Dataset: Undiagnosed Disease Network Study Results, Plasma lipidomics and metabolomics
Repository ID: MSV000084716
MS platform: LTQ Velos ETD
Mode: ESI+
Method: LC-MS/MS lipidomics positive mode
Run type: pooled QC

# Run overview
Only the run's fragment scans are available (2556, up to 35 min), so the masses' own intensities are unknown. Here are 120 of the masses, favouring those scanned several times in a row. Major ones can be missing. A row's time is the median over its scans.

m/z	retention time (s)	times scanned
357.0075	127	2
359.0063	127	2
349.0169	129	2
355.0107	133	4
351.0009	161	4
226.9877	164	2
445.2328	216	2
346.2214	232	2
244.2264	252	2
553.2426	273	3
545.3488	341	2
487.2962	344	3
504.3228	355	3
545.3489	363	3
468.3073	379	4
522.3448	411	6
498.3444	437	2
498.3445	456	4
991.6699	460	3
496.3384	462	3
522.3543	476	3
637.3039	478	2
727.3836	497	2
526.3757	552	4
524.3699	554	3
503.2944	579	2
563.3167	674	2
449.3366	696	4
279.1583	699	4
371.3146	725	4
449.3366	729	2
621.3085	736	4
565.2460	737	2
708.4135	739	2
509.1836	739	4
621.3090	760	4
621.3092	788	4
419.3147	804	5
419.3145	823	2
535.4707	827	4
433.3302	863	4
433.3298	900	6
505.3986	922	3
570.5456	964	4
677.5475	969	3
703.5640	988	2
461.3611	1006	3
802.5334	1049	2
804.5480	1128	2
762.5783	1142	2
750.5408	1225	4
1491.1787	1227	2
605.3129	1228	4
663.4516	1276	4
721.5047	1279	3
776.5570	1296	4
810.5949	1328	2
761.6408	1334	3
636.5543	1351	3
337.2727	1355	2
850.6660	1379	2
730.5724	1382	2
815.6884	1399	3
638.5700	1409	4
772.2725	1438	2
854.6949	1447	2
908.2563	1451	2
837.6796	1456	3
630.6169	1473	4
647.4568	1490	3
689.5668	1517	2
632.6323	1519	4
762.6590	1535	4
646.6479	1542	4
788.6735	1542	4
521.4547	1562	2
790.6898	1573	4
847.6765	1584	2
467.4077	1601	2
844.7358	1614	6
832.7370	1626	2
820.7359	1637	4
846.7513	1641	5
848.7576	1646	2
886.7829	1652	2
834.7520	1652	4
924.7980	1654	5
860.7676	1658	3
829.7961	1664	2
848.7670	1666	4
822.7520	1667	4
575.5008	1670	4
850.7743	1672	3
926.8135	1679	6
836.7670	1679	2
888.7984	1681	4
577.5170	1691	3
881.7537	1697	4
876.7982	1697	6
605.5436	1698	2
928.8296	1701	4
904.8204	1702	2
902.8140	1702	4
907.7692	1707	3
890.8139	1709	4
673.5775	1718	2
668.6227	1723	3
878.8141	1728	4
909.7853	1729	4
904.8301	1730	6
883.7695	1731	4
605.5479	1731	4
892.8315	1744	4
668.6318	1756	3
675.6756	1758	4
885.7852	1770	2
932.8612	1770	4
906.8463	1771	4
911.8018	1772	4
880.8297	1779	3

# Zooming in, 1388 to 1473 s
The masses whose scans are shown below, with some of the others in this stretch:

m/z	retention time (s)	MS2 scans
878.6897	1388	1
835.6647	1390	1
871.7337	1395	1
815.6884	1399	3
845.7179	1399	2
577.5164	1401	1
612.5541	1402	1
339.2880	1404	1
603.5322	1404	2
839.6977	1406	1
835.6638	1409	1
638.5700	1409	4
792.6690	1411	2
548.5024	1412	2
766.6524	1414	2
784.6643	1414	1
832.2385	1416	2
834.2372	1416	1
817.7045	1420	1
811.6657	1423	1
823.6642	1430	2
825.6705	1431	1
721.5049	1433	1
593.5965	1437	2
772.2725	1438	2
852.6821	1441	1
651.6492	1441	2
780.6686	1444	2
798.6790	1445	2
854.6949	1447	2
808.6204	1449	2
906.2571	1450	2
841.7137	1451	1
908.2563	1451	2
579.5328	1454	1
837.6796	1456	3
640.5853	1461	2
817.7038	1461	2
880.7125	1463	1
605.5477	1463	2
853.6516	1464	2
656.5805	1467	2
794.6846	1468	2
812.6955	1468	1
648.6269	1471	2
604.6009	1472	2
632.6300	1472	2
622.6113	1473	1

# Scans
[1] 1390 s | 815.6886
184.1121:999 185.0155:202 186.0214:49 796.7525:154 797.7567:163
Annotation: A weak lead: SM 42:2;O2, C47H93N2O6P, [M+H]+. The selected precursor is its M+2 isotope peak. Estimated probability 0.59.

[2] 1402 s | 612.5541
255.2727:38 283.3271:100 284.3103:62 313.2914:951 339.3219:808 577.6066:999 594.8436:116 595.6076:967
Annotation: Composition C37H74NO5+; not identified further. This scan alone may not settle the call. Much of the strong signal is not assigned to this ion.

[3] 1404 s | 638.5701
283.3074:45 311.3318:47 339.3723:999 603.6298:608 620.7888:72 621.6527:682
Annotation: Tentative composition C39H76NO5+. This scan alone may not settle the call. Much of the strong signal is not assigned to this ion.

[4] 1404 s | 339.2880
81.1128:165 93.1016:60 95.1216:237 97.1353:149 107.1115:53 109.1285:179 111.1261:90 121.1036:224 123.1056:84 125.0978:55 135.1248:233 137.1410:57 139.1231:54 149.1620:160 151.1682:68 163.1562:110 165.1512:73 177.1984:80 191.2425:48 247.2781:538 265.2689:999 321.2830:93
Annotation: Tentative composition C21H39O3+. This scan alone may not settle the call. Much of the strong signal is not assigned to this ion.

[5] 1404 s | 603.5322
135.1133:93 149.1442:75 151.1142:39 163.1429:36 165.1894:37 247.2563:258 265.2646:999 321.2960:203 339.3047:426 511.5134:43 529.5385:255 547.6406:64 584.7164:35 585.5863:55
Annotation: Tentative composition C39H71O4+. This scan alone may not settle the call.

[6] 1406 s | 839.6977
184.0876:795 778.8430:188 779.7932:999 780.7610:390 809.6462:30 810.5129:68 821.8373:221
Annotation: Tentative composition C49H96N2O6P+. This scan alone may not settle the call. Much of the strong signal is not assigned to this ion.

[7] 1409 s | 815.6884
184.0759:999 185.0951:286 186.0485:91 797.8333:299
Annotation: A weak lead: SM 42:2;O2, C47H93N2O6P, [M+H]+. The selected precursor is its M+2 isotope peak. Estimated probability 0.53.

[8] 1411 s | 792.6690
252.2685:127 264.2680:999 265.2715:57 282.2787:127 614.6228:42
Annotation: Likely the lipid HexCer 42:2;O2 (C48H91NO8, [M+H-H2O]+). Estimated probability 0.82.
Peak formulas, by exact mass:
  614.6228 C42H80NO+
  282.2787 C18H36NO+
  264.2680 C18H34N+
  252.2685 C17H34N+

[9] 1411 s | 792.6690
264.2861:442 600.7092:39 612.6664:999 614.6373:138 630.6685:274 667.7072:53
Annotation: Composition C48H90NO7+; not identified further. This scan alone may not settle the call.

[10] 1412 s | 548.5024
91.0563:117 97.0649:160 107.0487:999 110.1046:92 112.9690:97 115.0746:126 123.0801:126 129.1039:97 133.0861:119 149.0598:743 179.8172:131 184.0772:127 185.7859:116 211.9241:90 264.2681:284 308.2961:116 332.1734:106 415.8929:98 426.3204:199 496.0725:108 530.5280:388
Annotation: Composition C35H66NO3+; not identified further. This scan alone may not settle the call. Estimated probability 0.97.
Peak formulas, by exact mass:
  264.2681 C18H34N+
  149.0598 C9H9O2+
  123.0801 C8H11O+
  115.0746 C6H11O2+
  107.0487 C7H7O+
  97.0649 C6H9O+

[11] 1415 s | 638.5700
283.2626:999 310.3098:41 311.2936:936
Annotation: Tentative composition C39H76NO5+.
Peak formulas, by exact mass:
  311.2936 C20H39O2+
  310.3098 C20H40NO+
  283.2626 C18H35O2+

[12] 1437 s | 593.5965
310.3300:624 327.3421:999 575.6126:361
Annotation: Tentative composition C38H77N2O2+. Much of the strong signal is not assigned to this ion.

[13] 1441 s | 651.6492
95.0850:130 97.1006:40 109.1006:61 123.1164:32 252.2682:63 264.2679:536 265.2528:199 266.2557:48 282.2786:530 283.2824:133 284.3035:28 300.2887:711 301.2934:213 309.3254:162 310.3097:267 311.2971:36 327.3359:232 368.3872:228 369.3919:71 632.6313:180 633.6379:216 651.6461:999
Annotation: Reads as inorganic or metal-containing ion. This scan alone may not settle the call. Estimated probability 0.78.

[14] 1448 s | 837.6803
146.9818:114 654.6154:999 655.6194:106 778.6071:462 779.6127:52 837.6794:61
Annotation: Likely the lipid SM 42:1;O2 (C47H95N2O6P, [M+Na]+). Estimated probability 0.82.
Peak formulas, by exact mass:
  837.6794 C47H95N2NaO6P+ precursor
  778.6071 C44H86NNaO6P+
  146.9818 C2H5NaO4P+

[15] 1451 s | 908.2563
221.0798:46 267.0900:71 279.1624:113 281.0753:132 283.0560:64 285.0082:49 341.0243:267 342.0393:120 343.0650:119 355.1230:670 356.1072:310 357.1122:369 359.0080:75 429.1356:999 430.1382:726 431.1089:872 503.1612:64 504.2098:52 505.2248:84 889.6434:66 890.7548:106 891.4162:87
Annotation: Reads as siloxane background ion. This scan alone may not settle the call. Estimated probability 0.93.

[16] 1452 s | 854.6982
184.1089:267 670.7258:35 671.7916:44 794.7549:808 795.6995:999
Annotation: Tentative composition C50H97NO7P+. Estimated probability 0.62.
Peak formulas, by exact mass:
  795.6995 C49H96O5P+
  184.1089 C6H19NO3P+

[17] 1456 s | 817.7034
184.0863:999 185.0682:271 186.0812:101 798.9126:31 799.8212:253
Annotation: Tentative composition C47H96N2O6P+. The selected precursor is its M+2 isotope peak. Estimated probability 0.57.

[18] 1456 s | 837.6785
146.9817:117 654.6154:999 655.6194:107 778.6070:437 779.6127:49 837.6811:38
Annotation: Likely the lipid SM 42:1;O2 (C47H95N2O6P, [M+Na]+). Estimated probability 0.82.
Peak formulas, by exact mass:
  837.6811 C47H95N2NaO6P+ precursor
  778.6070 C44H86NNaO6P+
  146.9817 C2H5NaO4P+

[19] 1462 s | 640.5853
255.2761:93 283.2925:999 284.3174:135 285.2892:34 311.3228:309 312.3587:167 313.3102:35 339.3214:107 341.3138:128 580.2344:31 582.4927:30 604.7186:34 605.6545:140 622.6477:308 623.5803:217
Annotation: Composition C39H78NO5+; not identified further. This scan alone may not settle the call. Much of the strong signal is not assigned to this ion.

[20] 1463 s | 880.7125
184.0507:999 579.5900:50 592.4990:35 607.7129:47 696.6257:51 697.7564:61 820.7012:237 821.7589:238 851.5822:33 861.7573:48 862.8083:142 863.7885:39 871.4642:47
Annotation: A weak lead: PC 44:2, C52H100NO8P, [M+H-H2O]+. Estimated probability 0.56.
Peak formulas, by exact mass:
  697.7564 C50H97+
  696.6257 C46H82NO3+
  184.0507 C12H8O2+•

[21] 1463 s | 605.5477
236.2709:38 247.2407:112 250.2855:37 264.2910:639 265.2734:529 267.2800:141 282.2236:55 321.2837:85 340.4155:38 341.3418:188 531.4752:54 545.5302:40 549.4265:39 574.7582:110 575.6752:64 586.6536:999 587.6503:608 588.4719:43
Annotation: Tentative composition C39H73O4+. This scan alone may not settle the call.

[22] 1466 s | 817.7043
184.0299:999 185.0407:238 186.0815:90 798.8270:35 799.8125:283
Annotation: A weak lead: SM 42:1;O2, C47H95N2O6P, [M+H]+. The selected precursor is its M+2 isotope peak. Estimated probability 0.57.

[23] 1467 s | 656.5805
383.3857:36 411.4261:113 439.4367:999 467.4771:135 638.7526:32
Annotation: Tentative composition C39H78NO6+. Estimated probability 0.65.

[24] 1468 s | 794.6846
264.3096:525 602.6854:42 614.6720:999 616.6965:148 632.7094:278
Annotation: C48H92NO7+; most likely C48H93NO8 as [M+H-H2O]+. No structure assigned. Estimated probability 0.92. Class: Sphingolipids. This scan alone may not settle the call.

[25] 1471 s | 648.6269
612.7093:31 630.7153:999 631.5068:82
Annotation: Tentative composition C42H82NO3+. This ion alone may not settle the call. Much of the strong signal is not assigned to this ion.

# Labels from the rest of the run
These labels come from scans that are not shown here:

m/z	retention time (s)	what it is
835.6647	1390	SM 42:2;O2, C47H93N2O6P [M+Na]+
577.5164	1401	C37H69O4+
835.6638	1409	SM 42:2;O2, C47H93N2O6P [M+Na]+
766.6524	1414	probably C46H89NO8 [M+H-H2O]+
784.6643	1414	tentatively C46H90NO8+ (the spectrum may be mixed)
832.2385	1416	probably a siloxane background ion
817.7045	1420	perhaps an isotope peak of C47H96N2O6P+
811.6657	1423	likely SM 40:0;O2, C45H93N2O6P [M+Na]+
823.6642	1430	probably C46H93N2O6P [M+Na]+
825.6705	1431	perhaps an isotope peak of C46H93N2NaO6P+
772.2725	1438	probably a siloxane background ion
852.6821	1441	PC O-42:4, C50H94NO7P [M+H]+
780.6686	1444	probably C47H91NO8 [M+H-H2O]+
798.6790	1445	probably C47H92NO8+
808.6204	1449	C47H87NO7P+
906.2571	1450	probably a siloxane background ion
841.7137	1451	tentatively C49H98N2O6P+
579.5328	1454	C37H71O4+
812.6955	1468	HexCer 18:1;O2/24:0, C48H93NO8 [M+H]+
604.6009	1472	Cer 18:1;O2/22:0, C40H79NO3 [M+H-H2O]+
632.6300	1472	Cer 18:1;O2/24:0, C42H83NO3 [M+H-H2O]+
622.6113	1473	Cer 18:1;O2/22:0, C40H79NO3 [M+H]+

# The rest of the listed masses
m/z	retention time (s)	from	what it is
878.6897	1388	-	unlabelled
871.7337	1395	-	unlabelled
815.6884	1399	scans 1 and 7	perhaps an isotope peak of C47H94N2O6P+
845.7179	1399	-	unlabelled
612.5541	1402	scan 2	probably C37H74NO5+ (the spectrum may be mixed)
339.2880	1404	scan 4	tentatively C21H39O3+ (the spectrum may be mixed)
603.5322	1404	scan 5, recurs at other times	tentatively C39H71O4+ (perhaps background, or a peak's tail)
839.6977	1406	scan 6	tentatively C49H96N2O6P+ (the spectrum may be mixed)
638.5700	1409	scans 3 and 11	tentatively C39H76NO5+ (the spectrum may be mixed)
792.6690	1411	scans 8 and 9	likely HexCer 42:2;O2, C48H91NO8 [M+H-H2O]+
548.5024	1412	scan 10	probably C35H66NO3+
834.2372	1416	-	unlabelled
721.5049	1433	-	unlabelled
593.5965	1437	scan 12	tentatively C38H77N2O2+ (the spectrum may be mixed)
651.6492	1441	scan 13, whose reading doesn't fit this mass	unlabelled
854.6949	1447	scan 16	tentatively C50H97NO7P+
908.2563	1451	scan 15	probably a siloxane background ion
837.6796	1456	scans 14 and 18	likely SM 42:1;O2, C47H95N2O6P [M+Na]+
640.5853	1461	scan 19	probably C39H78NO5+ (the spectrum may be mixed)
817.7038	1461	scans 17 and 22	perhaps an isotope peak of C47H96N2O6P+
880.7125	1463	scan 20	tentatively PC 44:2, C52H100NO8P [M+H-H2O]+
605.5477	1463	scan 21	tentatively C39H73O4+
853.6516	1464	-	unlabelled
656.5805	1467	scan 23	tentatively C39H78NO6+
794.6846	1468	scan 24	probably C48H93NO8 [M+H-H2O]+
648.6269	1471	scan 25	tentatively C42H82NO3+ (the spectrum may be mixed)